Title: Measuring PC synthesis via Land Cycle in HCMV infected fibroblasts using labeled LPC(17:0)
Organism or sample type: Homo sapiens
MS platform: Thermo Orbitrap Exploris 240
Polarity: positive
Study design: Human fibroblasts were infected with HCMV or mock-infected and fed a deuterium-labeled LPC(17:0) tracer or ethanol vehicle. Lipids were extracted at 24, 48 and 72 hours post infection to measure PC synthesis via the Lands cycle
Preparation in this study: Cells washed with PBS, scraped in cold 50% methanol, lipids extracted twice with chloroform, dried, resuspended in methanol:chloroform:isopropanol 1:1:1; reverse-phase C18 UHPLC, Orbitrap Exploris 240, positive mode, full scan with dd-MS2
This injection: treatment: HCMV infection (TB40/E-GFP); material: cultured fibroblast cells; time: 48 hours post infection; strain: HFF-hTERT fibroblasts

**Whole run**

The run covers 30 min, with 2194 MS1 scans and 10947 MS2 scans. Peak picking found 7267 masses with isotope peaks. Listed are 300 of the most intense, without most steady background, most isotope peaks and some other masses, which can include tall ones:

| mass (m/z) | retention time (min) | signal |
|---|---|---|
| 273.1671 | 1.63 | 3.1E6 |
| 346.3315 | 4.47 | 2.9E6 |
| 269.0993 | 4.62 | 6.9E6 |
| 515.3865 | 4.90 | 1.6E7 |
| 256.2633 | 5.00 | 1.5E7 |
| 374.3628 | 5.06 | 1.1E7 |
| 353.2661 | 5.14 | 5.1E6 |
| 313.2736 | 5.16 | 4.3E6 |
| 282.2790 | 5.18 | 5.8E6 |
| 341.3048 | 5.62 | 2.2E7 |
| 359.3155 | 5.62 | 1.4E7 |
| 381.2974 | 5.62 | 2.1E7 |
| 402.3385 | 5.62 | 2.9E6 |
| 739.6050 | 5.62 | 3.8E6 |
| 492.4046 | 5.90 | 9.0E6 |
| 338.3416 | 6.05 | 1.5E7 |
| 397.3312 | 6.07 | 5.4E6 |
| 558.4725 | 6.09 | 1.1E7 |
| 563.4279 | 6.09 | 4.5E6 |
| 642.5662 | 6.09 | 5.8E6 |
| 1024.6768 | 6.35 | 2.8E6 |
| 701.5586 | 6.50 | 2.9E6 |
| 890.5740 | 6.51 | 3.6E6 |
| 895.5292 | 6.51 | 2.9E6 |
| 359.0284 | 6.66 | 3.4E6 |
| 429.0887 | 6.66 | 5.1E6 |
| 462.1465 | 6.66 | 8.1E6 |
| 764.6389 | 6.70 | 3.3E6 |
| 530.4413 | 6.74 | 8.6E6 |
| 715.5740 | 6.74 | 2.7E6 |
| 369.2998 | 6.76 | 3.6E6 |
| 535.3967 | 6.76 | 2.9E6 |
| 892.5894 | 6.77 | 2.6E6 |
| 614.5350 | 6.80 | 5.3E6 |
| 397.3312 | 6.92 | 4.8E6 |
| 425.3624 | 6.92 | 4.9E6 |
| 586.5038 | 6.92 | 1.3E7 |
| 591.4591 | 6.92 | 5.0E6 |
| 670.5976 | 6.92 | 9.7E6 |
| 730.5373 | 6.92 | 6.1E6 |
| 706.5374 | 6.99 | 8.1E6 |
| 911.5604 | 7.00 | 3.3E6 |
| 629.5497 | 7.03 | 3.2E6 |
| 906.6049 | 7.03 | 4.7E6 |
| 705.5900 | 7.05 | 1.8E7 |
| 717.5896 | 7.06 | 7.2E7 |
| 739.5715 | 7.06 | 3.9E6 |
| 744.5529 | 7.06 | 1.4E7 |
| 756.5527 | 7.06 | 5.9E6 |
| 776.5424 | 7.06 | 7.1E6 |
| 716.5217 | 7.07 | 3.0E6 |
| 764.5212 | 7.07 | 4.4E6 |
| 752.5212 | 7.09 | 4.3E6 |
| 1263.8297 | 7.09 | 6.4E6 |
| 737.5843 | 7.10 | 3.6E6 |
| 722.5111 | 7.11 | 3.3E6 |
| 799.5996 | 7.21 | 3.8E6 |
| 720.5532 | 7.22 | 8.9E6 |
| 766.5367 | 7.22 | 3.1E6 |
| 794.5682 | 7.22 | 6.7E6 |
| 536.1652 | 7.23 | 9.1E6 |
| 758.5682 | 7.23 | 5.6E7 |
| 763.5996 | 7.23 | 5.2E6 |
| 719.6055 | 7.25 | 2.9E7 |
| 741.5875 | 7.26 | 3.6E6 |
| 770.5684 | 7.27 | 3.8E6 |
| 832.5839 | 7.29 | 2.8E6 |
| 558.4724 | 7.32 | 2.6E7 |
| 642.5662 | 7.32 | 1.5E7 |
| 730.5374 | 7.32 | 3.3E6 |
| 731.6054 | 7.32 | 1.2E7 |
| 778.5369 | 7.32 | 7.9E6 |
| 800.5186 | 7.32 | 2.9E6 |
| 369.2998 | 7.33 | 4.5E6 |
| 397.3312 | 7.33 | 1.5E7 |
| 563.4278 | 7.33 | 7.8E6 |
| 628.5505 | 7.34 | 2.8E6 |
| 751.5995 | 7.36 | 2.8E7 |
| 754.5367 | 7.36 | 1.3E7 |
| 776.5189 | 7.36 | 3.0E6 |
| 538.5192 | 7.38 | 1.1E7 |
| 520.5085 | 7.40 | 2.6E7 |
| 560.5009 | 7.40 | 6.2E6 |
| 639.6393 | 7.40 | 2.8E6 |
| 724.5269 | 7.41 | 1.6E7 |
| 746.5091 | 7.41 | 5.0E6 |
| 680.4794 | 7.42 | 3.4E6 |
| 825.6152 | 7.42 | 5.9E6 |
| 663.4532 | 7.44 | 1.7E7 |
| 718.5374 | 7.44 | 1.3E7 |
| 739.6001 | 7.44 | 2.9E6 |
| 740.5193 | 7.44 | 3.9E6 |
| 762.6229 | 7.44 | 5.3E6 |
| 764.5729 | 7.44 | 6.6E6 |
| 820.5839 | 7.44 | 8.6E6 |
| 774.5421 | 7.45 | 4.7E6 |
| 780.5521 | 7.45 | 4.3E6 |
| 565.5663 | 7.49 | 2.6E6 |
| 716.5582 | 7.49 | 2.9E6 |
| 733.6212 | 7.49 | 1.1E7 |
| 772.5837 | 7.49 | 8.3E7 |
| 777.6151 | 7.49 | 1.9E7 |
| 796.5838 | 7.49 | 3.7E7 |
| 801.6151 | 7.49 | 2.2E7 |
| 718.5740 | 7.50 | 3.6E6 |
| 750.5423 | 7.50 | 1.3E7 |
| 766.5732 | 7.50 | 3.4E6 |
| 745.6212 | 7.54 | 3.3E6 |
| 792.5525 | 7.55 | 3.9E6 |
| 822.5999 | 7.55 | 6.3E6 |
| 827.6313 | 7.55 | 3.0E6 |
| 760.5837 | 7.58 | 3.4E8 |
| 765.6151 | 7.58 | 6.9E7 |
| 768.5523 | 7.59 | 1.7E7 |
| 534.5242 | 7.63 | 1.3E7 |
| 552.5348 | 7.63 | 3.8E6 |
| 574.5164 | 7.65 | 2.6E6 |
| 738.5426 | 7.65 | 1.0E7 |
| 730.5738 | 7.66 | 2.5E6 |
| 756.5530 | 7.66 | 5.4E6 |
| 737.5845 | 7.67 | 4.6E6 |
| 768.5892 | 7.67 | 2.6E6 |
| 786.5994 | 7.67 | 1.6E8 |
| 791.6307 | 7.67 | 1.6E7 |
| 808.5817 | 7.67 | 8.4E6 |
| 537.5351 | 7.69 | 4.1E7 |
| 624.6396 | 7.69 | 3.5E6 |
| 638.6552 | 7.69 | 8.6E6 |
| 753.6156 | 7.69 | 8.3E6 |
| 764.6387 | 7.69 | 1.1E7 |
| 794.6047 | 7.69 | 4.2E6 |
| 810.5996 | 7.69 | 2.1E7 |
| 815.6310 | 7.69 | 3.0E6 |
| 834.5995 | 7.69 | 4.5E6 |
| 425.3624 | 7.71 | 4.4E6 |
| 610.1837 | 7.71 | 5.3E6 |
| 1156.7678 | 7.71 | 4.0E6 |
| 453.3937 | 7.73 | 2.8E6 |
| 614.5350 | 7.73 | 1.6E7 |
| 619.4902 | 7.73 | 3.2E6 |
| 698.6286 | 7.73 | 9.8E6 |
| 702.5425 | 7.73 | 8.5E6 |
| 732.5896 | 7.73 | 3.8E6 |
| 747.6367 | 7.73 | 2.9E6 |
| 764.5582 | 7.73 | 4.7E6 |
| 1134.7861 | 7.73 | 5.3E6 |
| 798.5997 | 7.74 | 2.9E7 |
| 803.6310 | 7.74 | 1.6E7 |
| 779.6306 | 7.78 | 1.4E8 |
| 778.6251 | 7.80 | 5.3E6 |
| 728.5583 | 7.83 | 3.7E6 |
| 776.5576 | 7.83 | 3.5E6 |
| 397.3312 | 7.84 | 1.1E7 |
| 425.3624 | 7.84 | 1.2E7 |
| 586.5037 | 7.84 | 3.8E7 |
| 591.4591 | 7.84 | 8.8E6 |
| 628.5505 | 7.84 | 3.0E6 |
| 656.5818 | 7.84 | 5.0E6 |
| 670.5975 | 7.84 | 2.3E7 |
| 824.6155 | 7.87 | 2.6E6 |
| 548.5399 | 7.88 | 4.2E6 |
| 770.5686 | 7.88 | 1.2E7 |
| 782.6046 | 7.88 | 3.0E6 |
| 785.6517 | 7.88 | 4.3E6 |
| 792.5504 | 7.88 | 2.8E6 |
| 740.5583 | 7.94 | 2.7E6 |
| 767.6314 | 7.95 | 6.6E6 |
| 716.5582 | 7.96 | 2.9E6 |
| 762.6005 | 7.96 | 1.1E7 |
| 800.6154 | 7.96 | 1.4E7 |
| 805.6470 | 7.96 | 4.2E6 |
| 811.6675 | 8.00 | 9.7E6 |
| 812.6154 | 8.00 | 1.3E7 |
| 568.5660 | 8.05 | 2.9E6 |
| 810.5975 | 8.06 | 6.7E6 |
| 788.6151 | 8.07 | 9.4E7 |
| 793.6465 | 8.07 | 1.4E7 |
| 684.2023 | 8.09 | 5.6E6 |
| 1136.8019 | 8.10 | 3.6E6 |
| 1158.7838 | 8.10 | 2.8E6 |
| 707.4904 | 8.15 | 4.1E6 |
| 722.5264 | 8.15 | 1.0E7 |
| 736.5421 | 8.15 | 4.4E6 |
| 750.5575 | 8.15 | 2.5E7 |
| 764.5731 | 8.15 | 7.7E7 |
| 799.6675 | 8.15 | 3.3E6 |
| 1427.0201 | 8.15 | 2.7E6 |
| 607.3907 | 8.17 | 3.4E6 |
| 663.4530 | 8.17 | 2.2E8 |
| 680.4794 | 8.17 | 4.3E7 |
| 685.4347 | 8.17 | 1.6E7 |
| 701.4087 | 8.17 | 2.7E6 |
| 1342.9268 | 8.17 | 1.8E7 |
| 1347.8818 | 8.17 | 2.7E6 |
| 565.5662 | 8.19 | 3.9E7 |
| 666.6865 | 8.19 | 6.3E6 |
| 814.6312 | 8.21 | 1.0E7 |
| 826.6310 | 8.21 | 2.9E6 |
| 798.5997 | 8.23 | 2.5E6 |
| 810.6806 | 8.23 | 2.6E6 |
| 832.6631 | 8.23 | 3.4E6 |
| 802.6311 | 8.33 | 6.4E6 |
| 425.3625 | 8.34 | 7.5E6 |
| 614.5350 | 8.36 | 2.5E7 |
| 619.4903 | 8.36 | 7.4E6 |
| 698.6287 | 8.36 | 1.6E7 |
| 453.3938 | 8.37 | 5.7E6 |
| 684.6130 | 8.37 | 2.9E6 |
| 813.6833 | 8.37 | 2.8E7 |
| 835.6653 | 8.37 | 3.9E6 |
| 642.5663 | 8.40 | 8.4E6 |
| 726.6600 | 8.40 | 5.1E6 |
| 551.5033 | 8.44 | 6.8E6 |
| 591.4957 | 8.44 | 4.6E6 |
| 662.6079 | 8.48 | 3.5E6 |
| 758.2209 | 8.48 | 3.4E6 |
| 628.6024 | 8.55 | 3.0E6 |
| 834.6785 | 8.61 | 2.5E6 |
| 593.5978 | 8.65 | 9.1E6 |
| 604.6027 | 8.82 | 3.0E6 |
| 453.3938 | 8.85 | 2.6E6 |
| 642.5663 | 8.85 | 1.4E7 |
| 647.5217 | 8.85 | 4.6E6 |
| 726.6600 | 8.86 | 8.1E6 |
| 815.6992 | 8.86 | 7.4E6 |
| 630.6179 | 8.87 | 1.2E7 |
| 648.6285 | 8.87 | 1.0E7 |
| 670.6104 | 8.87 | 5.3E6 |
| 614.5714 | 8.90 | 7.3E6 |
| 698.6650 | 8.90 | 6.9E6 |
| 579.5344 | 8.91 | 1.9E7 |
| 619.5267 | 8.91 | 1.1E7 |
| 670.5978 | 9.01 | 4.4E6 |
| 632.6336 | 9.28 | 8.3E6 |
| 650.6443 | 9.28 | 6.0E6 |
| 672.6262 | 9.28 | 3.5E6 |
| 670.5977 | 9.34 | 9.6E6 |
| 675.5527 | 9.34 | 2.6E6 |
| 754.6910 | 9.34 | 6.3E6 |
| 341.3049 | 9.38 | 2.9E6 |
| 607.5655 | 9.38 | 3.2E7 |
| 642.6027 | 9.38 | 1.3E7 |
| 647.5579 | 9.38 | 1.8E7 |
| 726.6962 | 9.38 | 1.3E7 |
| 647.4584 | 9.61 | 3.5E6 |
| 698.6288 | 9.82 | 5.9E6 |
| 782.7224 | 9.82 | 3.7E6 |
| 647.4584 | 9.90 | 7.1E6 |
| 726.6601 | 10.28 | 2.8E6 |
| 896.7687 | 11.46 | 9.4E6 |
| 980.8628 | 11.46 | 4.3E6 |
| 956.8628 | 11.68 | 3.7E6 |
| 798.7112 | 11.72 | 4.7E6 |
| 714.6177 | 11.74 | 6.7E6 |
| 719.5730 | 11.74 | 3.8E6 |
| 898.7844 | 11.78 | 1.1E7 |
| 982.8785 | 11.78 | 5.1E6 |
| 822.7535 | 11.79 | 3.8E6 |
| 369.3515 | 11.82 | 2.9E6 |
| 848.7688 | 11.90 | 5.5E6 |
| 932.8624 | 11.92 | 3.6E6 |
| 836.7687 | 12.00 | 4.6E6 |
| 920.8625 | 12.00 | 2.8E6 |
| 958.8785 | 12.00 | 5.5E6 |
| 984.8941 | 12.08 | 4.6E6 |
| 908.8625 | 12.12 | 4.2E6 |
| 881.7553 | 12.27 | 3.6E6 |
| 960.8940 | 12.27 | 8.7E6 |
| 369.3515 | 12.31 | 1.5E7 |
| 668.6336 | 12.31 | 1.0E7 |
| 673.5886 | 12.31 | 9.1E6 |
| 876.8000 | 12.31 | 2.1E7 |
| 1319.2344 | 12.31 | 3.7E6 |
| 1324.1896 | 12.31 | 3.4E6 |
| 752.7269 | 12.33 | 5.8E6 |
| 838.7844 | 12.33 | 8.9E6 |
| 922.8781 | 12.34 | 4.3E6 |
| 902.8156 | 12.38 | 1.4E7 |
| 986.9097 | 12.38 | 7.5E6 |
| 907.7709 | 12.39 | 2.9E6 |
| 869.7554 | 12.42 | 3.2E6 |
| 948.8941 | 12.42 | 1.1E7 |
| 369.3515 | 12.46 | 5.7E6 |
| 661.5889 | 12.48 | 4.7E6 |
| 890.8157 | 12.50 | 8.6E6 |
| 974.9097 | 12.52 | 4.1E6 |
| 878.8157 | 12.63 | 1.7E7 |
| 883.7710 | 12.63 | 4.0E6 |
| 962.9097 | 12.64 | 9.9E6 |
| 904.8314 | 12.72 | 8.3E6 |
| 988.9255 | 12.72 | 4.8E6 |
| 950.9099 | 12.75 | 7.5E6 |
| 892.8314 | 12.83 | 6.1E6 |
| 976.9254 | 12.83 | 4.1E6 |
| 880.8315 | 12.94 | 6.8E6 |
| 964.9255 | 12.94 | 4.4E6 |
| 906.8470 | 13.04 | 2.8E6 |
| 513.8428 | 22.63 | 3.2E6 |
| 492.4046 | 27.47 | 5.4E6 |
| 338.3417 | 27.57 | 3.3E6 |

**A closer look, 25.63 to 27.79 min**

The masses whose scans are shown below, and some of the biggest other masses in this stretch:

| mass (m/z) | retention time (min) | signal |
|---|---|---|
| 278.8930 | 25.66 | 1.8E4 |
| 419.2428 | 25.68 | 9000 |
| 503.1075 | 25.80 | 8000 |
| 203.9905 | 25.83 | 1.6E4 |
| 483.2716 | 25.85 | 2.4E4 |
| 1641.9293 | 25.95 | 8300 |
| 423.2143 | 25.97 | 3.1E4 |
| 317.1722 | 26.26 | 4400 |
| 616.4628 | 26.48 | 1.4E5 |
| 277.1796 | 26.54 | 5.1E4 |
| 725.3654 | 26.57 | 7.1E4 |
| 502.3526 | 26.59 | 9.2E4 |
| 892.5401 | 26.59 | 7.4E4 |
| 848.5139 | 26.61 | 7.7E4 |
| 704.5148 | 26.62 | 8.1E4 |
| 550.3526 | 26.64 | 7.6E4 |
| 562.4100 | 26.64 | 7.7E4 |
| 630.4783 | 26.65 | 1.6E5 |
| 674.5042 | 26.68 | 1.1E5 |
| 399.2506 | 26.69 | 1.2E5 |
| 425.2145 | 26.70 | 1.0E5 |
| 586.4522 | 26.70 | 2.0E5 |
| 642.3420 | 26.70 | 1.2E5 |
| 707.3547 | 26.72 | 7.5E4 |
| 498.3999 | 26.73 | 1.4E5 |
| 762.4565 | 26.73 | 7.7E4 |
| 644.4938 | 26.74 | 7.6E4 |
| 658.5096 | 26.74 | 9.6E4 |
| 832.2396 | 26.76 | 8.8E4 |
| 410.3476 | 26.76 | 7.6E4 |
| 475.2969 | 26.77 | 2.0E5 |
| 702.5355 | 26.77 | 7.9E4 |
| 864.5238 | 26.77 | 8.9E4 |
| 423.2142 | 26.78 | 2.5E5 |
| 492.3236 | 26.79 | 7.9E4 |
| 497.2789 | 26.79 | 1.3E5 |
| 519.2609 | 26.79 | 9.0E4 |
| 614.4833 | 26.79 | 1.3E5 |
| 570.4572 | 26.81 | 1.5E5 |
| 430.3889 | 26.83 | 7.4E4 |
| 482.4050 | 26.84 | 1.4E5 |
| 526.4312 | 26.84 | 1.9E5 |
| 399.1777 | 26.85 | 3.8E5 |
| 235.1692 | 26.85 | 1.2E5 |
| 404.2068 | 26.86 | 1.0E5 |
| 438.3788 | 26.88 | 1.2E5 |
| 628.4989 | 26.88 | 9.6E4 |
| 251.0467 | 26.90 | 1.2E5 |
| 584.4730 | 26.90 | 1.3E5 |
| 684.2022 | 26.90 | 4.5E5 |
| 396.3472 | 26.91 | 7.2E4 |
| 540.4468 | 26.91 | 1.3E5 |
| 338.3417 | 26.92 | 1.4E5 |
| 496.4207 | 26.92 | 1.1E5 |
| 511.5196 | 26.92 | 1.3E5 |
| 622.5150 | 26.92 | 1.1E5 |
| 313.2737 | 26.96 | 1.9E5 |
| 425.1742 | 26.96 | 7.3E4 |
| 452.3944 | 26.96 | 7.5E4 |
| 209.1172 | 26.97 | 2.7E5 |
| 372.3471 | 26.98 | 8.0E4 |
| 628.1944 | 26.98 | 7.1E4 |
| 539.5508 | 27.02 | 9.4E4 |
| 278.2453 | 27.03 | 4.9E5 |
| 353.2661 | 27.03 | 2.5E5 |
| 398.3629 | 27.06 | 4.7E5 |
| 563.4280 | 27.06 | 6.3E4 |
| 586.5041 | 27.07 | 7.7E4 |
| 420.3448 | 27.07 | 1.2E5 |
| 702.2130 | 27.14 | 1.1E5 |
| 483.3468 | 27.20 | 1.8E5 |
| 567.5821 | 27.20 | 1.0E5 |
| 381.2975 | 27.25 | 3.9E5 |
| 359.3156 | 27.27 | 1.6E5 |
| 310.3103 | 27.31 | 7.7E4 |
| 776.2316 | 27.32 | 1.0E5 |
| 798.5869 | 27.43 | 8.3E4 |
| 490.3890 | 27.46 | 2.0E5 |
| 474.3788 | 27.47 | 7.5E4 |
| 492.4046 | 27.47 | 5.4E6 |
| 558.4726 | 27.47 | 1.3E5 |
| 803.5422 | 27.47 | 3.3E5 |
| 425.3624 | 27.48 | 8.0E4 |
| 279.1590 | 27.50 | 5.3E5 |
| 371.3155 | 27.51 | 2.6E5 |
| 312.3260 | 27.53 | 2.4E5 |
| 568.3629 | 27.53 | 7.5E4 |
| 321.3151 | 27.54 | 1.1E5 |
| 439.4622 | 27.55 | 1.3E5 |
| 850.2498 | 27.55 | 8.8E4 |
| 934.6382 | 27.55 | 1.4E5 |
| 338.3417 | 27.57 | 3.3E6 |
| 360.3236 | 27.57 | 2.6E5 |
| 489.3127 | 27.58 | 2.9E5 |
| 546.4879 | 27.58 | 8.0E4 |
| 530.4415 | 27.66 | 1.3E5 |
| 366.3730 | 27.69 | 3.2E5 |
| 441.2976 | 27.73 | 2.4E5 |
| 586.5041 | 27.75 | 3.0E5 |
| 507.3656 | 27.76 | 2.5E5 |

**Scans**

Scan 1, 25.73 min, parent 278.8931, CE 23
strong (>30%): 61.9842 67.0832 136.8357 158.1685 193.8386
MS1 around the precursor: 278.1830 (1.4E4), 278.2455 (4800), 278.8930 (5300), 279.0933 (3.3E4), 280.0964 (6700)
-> Reads as inorganic or metal-containing ion. Confidence 0.65. The spectrum may be mixed.

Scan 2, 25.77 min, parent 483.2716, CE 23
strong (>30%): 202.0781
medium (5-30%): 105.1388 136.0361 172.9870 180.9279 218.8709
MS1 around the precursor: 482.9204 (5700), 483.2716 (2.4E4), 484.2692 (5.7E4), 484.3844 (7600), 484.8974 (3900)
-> Candidate ion formulas, none certain: C23H40N4O5P+ 0.21.

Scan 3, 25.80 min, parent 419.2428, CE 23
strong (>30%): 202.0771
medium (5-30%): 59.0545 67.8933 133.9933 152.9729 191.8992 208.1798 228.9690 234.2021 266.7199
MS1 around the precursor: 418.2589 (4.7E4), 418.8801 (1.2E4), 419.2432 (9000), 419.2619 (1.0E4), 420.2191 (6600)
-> Tentative composition C24H35O6+. Another ion of the same compound would help confirm this. Much of the strong signal is not assigned to this ion. The spectrum may be mixed.

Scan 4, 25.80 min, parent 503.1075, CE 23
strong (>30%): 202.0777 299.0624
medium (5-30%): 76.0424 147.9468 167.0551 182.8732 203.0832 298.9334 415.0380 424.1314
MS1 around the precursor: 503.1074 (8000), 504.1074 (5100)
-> Reads as siloxane background ion. A better scan would help confirm this. Confidence 0.93.

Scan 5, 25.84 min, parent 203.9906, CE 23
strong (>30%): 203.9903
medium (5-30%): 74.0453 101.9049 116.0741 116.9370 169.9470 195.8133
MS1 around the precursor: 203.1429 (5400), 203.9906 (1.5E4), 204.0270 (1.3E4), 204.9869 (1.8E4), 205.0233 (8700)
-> Reads as inorganic or metal-containing ion. Confidence 0.65. The spectrum may be mixed.

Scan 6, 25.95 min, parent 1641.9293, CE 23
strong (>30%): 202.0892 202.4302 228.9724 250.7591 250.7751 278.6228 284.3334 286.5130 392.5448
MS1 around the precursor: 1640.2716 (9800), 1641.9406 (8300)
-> Tentative composition C88H137O28+. A better scan would help confirm this. Much of the strong signal is not assigned to this ion.

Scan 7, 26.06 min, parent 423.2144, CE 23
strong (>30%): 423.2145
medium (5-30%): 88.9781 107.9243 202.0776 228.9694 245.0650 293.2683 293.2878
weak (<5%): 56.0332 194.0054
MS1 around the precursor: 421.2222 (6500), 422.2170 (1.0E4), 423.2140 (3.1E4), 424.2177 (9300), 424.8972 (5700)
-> Candidate ion formulas, none certain: C19H36O8P+ 0.11.

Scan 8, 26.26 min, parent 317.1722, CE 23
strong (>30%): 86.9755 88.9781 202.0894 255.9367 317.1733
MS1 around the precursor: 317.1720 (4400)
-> Tentative composition C17H26NaO4+. Another ion of the same compound would help confirm this. Much of the strong signal is not assigned to this ion.

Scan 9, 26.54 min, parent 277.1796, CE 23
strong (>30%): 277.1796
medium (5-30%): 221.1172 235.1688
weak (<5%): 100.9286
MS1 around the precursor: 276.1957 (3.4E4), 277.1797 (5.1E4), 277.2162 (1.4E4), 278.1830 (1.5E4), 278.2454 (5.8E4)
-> Ion formula C17H25O3+; adduct and structure open. Confidence 0.99.
Structure candidates for C17H24O3 [M+H]+, most likely first: COc1c2c(cc3c1OC(C)(C)CC3)OC(C)(C)CC2 6% | COc1cc(CC=C(C)C)c(O)c2c1CCC(C)(C)O2 4% | none of these 90%
Annotated peaks: 277.1796 C17H25O3+ (precursor) | 235.1688 C15H23O2+ | 221.1172 C13H17O3+

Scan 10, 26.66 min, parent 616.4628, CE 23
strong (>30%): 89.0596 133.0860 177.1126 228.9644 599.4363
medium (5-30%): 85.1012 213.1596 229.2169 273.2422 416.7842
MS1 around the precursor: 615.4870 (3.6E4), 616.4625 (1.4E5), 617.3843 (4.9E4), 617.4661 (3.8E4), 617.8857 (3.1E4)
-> C30H66NO11+; most likely C30H62O11 as [M+NH4]+. No structure assigned. Confidence 0.94. Likely class: Organooxygen compounds.
Structure candidates for C30H62O11 [M+NH4]+, most likely first: CCCCCCCCCCOCCOCCOCCOCCOCCOCCOCCOCCOCCOCCO 51% | none of these 49%
Annotated peaks: 599.4363 C30H63O11+ | 273.2422 C16H33O3+ | 229.2169 C14H29O2+ | 177.1126 C8H17O4+ | 133.0860 C6H13O3+ | 89.0596 C4H9O2+ | 85.1012 C6H13+

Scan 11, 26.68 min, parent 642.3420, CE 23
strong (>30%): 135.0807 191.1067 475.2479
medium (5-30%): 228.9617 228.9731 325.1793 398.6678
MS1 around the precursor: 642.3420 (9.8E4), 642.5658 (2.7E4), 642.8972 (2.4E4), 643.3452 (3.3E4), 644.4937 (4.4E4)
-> C39H48NO7+; most likely C39H44O7 as [M+NH4]+. No structure assigned. Confidence 0.96. Likely class: Benzene and substituted derivatives.
Structure candidates for C39H44O7 [M+NH4]+, most likely first: CC(C)(c1ccc(OCC(O)COc2ccc(C(C)(C)c3ccc(OCC4CO4)cc3)cc2)cc1)c1ccc(OCC2CO2)cc1 46% | none of these 54%
Annotated peaks: 475.2479 C30H35O5+ | 325.1793 C21H25O3+ | 191.1067 C12H15O2+ | 135.0807 C9H11O+

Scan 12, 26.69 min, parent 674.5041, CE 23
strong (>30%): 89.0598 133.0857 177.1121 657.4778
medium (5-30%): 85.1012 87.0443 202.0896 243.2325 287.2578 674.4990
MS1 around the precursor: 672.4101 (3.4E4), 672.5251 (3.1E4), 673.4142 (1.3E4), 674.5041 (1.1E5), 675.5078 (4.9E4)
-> C33H72NO12+; most likely C33H68O12 as [M+NH4]+. No structure assigned. Confidence 0.92. Likely class: Organooxygen compounds.
Structure candidates for C33H68O12 [M+NH4]+, most likely first: CCCCCCCCCCCOCCOCCOCCOCCOCCOCCOCCOCCOCCOCCOCCO 51% | none of these 49%
Annotated peaks: 674.4990 C33H72NO12+ (precursor) | 657.4778 C33H69O12+ | 287.2578 C17H35O3+ | 243.2325 C15H31O2+ | 177.1121 C8H17O4+ | 133.0857 C6H13O3+ | 89.0598 C4H9O2+ | 87.0443 C4H7O2+ | 85.1012 C6H13+

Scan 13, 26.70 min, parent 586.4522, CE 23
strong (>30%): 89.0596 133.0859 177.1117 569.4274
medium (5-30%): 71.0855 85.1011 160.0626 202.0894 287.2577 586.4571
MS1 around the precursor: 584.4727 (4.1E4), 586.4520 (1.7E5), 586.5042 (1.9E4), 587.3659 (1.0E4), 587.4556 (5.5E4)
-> C29H64NO10+; most likely C29H60O10 as [M+NH4]+. No structure assigned. Confidence 0.96.
Structure candidates for C29H60O10 [M+NH4]+, most likely first: CCCCCCCCCCCOCCOCCOCCOCCOCCOCCOCCOCCOCCO 52% | none of these 48%
Annotated peaks: 586.4571 C29H64NO10+ (precursor) | 569.4274 C29H61O10+ | 287.2577 C17H35O3+ | 177.1117 C8H17O4+ | 133.0859 C6H13O3+ | 89.0596 C4H9O2+ | 85.1011 C6H13+ | 71.0855 C5H11+

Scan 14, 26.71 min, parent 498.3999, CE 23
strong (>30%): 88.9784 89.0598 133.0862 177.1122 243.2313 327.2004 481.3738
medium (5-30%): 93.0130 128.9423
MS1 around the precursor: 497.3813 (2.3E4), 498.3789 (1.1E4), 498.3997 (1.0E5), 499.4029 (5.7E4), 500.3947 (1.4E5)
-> C25H56NO8+; most likely C25H52O8 as [M+NH4]+. No structure assigned. Confidence 0.93. Likely class: Organooxygen compounds.
Structure candidates for C25H52O8 [M+NH4]+, most likely first: CCCCCCCCCCCOCCOCCOCCOCCOCCOCCOCCO 51% | none of these 49%
Annotated peaks: 481.3738 C25H53O8+ | 327.2004 C14H31O8+ | 243.2313 C15H31O2+ | 177.1122 C8H17O4+ | 133.0862 C6H13O3+ | 89.0598 C4H9O2+

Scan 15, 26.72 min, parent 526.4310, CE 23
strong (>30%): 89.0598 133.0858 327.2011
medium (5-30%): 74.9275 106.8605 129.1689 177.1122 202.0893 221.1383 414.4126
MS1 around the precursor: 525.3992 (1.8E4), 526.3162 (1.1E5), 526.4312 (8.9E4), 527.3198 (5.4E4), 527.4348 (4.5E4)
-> C27H60NO8+; most likely C27H56O8 as [M+NH4]+. No structure assigned. Confidence 0.93. Likely class: Organooxygen compounds.
Structure candidates for C27H56O8 [M+NH4]+, most likely first: CCCCCCCCCCCC(C)OCCOCCOCCOCCOCCOCCOCCO (in silico) 7% | CCCCCCCCCCCCCOCCOCCOCCOCCOCCOCCOCCO 7% | none of these 86%
Annotated peaks: 327.2011 C14H31O8+

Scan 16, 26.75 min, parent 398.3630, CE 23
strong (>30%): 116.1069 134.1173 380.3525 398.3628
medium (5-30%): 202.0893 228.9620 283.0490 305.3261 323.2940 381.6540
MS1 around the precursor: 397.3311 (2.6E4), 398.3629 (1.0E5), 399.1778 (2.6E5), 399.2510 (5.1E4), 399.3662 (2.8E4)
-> A weak lead: FA 18:1 amide of diisopropanolamine, C24H47NO3, [M+H]+. Confidence 0.60.
Annotated peaks: 398.3628 C24H48NO3+ (precursor) | 380.3525 C24H46NO2+ | 323.2940 C21H39O2+ | 134.1173 C6H16NO2+ | 116.1069 C6H14NO+

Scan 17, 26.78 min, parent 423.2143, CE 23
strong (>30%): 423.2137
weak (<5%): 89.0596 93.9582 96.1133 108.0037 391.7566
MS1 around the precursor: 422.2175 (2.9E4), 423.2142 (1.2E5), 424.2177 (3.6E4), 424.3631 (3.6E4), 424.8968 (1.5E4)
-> Tentative composition C24H32NaO5+. Another ion of the same compound would help confirm this.

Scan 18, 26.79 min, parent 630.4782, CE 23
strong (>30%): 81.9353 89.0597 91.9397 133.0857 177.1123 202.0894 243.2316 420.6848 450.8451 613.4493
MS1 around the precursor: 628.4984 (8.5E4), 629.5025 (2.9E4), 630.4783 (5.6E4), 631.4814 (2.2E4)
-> [M+NH4]+ of C31H64O11; a weak lead is CCCCCCCCCCCOCCOCCOCCOCCOCCOCCOCCOCCOCCOCCO or something close to it. Confidence 0.51.
Structure candidates for C31H64O11 [M+NH4]+, most likely first: CCCCCCCCCCCOCCOCCOCCOCCOCCOCCOCCOCCOCCOCCO 38% | none of these 62%
Annotated peaks: 243.2316 C15H31O2+ | 177.1123 C8H17O4+ | 133.0857 C6H13O3+ | 89.0597 C4H9O2+

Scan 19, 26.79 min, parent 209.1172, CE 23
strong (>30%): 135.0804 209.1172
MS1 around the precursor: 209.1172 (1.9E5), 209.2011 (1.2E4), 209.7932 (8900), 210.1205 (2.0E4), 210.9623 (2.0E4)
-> C12H17O3+; most likely C12H16O3 as [M+H]+. No structure assigned. Confidence 0.72.
Annotated peaks: 209.1172 C12H17O3+ (precursor) | 135.0804 C9H11O+

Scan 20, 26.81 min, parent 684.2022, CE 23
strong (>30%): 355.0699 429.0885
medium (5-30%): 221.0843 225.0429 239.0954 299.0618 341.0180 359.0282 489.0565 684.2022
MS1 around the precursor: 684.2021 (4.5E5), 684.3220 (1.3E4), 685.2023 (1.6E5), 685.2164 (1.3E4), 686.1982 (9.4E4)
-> Reads as siloxane background ion. Confidence 0.95.

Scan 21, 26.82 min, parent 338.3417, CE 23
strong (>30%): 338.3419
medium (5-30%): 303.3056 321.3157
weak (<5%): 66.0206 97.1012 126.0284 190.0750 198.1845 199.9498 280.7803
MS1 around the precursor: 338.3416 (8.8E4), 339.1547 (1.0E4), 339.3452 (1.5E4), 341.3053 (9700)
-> Ion formula C22H44NO+; adduct and structure open. Possibly formed in the source.

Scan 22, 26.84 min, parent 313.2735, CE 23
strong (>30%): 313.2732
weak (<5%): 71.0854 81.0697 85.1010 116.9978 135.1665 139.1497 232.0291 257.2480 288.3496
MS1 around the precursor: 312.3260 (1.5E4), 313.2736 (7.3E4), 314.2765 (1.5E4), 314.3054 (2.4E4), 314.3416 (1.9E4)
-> Ion formula C19H37O3+; adduct and structure open.

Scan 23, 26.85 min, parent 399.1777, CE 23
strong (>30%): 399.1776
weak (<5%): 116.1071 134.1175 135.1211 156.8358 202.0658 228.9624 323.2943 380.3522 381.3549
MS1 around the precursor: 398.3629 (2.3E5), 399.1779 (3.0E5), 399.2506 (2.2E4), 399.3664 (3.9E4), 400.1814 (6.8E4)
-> Unknown.

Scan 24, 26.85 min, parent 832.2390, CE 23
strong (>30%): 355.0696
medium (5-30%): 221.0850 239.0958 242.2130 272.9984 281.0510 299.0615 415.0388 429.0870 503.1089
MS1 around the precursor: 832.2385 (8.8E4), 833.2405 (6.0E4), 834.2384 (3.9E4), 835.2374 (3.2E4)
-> Reads as siloxane background ion. Confidence 0.95.

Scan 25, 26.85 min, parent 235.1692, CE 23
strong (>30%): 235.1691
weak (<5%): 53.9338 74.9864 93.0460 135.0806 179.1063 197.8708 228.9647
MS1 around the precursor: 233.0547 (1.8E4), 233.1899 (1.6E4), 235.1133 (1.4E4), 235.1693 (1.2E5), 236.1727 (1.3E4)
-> Tentative composition C15H23O2+.

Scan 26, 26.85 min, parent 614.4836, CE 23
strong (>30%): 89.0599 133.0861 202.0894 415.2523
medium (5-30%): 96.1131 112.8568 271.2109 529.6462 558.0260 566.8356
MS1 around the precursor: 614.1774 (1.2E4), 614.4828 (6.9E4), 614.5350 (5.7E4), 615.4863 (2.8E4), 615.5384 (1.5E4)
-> Tentative composition C31H68NO10+.

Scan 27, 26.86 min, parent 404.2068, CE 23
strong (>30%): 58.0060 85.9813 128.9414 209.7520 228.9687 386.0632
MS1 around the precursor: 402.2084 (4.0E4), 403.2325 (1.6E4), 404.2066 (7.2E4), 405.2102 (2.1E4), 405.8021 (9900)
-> Tentative composition C22H30NO6+. A better scan would help confirm this. Much of the strong signal is not assigned to this ion.

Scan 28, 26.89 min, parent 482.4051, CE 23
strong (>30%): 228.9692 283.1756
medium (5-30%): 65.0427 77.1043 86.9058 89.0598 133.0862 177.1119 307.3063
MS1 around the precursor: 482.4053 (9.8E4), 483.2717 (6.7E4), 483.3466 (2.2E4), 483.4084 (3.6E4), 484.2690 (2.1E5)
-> C25H56NO7+; most likely C25H52O7 as [M+NH4]+. No structure assigned. Confidence 0.91. Likely class: Organooxygen compounds. A better scan would help confirm this.
Structure candidates for C25H52O7 [M+NH4]+, most likely first: CCCCCCCCCCCCCOCCOCCOCCOCCOCCOCCO 23% | CCCCCCCCCCCC(C)OCCOCCOCCOCCOCCOCCO (in silico) 5% | none of these 72%
Annotated peaks: 283.1756 C12H27O7+

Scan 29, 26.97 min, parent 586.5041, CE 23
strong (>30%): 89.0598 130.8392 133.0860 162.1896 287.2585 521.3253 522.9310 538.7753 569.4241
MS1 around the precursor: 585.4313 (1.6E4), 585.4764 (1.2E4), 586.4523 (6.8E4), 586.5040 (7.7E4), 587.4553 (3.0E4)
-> Tentative composition C34H68NO6+. Much of the strong signal is not assigned to this ion.

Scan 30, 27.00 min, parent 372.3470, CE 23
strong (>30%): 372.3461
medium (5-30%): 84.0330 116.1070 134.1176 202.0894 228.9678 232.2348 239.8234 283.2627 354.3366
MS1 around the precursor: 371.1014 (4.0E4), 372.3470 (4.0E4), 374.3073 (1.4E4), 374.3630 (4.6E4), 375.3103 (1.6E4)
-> Ion formula C22H46NO3+; adduct and structure open. Confidence 0.93.
Structure candidates for C22H45NO3 [M+H]+, most likely first: N,N-bis(2-hydroxypropyl)hexadecanamide, CCCCCCCCCCCCCCCC(=O)N(CC(C)O)CC(C)O 6% | CCCCCCCCCCCCCCCCCC(O)CC(=O)NCCO (in silico) 4% | none of these 90%
Annotated peaks: 372.3461 C22H46NO3+ (precursor) | 354.3366 C22H44NO2+ | 283.2627 C18H35O2+ | 134.1176 C6H16NO2+ | 116.1070 C6H14NO+

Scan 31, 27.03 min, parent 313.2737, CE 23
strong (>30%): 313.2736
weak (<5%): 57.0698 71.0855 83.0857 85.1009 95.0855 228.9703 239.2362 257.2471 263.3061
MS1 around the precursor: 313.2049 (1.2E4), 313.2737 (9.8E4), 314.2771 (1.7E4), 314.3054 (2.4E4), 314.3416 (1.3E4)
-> Ion formula C19H37O3+; adduct and structure open. Confidence 1.00.
Annotated peaks: 313.2736 C19H37O3+ (precursor) | 257.2471 C16H33O2+ | 239.2362 C16H31O+ | 95.0855 C7H11+ | 85.1009 C6H13+ | 83.0857 C6H11+ | 71.0855 C5H11+ | 57.0698 C4H9+

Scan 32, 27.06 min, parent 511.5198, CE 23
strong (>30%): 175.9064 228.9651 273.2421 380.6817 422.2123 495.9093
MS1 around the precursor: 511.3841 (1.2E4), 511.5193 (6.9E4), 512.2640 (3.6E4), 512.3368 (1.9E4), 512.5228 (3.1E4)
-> Reads as inorganic or metal-containing ion. Confidence 0.65.

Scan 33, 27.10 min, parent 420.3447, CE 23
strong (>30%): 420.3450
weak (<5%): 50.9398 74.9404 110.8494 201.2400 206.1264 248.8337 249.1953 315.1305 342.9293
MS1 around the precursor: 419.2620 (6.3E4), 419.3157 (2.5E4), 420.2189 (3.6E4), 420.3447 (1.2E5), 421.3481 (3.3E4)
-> Ion formula C24H47NNaO3+; adduct and structure open. Another ion of the same compound would help confirm this.

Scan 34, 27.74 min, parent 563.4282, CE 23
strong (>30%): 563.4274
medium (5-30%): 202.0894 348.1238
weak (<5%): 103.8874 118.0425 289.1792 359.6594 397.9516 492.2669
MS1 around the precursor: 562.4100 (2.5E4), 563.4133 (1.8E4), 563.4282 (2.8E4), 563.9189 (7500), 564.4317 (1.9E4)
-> Tentative composition C32H60NaO6+. Another ion of the same compound would help confirm this. The spectrum may be mixed.

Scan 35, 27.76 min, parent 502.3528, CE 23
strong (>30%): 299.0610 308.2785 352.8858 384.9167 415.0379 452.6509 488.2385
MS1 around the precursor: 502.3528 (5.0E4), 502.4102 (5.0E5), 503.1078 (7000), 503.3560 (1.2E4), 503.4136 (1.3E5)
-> Reads as siloxane background ion. A better scan would help confirm this. Confidence 0.93. The spectrum may be mixed.

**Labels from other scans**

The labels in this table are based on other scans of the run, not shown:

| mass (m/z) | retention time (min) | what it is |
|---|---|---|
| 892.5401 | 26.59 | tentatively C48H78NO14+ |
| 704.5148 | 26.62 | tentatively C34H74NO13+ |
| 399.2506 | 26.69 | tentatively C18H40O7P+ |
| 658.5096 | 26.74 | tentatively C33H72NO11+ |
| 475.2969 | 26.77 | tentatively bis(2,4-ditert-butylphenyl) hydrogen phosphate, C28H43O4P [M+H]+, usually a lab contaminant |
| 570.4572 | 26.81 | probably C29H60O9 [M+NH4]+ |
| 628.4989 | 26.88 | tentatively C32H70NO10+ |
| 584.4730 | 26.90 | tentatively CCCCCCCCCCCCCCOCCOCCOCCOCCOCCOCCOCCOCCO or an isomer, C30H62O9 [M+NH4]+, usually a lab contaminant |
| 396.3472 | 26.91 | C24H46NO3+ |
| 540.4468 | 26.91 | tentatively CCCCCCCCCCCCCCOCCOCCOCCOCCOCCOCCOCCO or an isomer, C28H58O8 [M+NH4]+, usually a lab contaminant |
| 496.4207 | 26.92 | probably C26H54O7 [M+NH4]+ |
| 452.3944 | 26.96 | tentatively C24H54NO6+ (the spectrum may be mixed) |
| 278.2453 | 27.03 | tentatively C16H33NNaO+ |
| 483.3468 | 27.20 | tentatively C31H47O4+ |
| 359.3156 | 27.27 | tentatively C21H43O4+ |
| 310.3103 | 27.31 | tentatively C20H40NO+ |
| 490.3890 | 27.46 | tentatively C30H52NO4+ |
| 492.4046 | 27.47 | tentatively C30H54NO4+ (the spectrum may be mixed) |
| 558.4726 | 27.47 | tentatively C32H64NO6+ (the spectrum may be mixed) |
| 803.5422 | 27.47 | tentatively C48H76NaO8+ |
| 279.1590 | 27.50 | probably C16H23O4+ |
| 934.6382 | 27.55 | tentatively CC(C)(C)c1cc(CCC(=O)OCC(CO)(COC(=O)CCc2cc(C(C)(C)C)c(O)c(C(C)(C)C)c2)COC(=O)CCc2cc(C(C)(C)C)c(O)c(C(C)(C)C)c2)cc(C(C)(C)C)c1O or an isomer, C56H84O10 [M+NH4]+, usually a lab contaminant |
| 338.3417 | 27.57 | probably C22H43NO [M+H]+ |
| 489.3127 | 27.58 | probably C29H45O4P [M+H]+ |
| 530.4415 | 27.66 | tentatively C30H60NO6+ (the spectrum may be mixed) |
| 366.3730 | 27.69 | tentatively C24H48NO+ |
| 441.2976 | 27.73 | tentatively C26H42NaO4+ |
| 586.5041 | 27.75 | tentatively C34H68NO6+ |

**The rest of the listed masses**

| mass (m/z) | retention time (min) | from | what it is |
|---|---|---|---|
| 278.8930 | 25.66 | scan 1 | probably an inorganic or metal-containing ion |
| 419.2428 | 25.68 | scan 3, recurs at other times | tentatively C24H35O6+ (the spectrum may be mixed) (perhaps background, or a peak's tail) |
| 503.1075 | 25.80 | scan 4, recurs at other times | probably a siloxane background ion (perhaps background, or a peak's tail) |
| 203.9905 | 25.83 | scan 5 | probably an inorganic or metal-containing ion |
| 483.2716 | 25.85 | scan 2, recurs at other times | unknown (perhaps background, or a peak's tail) |
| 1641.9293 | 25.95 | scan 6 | tentatively C88H137O28+ (the spectrum may be mixed) |
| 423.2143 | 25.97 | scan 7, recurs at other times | unknown (perhaps background, or a peak's tail) |
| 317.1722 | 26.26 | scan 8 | tentatively C17H26NaO4+ (the spectrum may be mixed) |
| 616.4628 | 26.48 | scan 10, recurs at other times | probably C30H62O11 [M+NH4]+ (perhaps background, or a peak's tail) |
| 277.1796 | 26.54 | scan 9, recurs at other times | C17H25O3+ (perhaps background, or a peak's tail) |
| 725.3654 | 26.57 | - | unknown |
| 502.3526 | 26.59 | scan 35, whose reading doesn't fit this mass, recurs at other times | unknown (perhaps background, or a peak's tail) |
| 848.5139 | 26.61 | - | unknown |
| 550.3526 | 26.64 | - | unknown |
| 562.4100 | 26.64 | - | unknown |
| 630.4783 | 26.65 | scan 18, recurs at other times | tentatively CCCCCCCCCCCOCCOCCOCCOCCOCCOCCOCCOCCOCCOCCO or an isomer, C31H64O11 [M+NH4]+, usually a lab contaminant (perhaps background, or a peak's tail) |
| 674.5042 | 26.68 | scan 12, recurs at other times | probably C33H68O12 [M+NH4]+ (perhaps background, or a peak's tail) |
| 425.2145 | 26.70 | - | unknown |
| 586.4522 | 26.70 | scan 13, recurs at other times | probably C29H60O10 [M+NH4]+ (perhaps background, or a peak's tail) |
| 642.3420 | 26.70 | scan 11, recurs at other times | probably C39H44O7 [M+NH4]+ (perhaps background, or a peak's tail) |
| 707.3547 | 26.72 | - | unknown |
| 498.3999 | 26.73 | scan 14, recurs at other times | probably C25H52O8 [M+NH4]+ (perhaps background, or a peak's tail) |
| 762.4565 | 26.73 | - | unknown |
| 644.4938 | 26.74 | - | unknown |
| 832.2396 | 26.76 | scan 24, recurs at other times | probably a siloxane background ion (perhaps background, or a peak's tail) |
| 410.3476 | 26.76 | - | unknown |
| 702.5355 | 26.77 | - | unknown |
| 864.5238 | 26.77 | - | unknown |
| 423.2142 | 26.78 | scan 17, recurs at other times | tentatively C24H32NaO5+ (perhaps background, or a peak's tail) |
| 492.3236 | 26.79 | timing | probably [M+NH4]+ of the molecule that gives 475.2969 (C28H43O4P), usually a lab contaminant |
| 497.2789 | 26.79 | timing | probably [M+Na]+ of the molecule that gives 475.2969 (C28H43O4P), usually a lab contaminant |
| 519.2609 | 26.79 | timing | probably [M+2Na-H]+ of the molecule that gives 475.2969 (C28H43O4P), usually a lab contaminant |
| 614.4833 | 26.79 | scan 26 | tentatively C31H68NO10+ |
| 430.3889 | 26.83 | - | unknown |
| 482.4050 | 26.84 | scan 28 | probably C25H52O7 [M+NH4]+ |
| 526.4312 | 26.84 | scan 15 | probably C27H56O8 [M+NH4]+ |
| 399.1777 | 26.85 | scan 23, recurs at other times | unknown (perhaps background, or a peak's tail) |
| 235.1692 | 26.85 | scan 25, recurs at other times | tentatively C15H23O2+ (perhaps background, or a peak's tail) |
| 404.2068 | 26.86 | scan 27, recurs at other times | tentatively C22H30NO6+ (the spectrum may be mixed) (perhaps background, or a peak's tail) |
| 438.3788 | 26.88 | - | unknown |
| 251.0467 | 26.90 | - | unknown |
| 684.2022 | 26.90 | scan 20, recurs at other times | probably a siloxane background ion (perhaps background, or a peak's tail) |
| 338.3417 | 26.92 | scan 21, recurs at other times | probably C22H44NO+ (perhaps background, or a peak's tail) |
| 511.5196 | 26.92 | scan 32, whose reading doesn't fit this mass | unknown |
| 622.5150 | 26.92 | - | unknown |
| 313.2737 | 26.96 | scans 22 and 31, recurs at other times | probably C19H37O3+ (perhaps background, or a peak's tail) |
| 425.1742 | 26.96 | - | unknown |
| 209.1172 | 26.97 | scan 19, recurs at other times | probably C12H16O3 [M+H]+ (perhaps background, or a peak's tail) |
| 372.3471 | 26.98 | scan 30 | C22H46NO3+ |
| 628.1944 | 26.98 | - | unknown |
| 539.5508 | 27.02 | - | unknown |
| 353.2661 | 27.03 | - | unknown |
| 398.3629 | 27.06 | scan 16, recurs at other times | tentatively FA 18:1 amide of diisopropanolamine, C24H47NO3 [M+H]+, usually a lab contaminant (perhaps background, or a peak's tail) |
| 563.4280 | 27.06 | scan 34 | tentatively C32H60NaO6+ (the spectrum may be mixed) |
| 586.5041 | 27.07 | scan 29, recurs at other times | tentatively C34H68NO6+ (the spectrum may be mixed) (perhaps background, or a peak's tail) |
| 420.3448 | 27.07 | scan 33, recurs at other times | probably C24H47NNaO3+ (perhaps background, or a peak's tail) |
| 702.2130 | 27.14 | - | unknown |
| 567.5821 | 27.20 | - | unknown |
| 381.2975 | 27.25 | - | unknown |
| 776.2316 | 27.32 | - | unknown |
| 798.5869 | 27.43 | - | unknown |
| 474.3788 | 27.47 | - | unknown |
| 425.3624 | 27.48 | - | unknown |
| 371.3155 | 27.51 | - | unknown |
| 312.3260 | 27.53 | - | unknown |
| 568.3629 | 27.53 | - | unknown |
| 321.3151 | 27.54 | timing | probably [M+H-NH3]+ of the molecule that gives 338.3417 (C22H43NO) |
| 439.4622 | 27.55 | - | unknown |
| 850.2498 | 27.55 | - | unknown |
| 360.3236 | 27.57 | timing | probably [M+Na]+ of the molecule that gives 338.3417 (C22H43NO) |
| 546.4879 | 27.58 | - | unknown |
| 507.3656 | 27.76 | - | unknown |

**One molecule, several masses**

- At 26.77 min, 4 masses probably come from one molecule, tentatively bis(2,4-ditert-butylphenyl) hydrogen phosphate (C28H43O4P), usually a lab contaminant: 475.2969 [M+H]+, 497.2789 [M+Na]+, 492.3236 [M+NH4]+ and 519.2609 [M+2Na-H]+.
- At 27.57 min, 3 masses probably come from one molecule, C22H43NO: 338.3417 [M+H]+, 360.3236 [M+Na]+ and 321.3151 [M+H-NH3]+.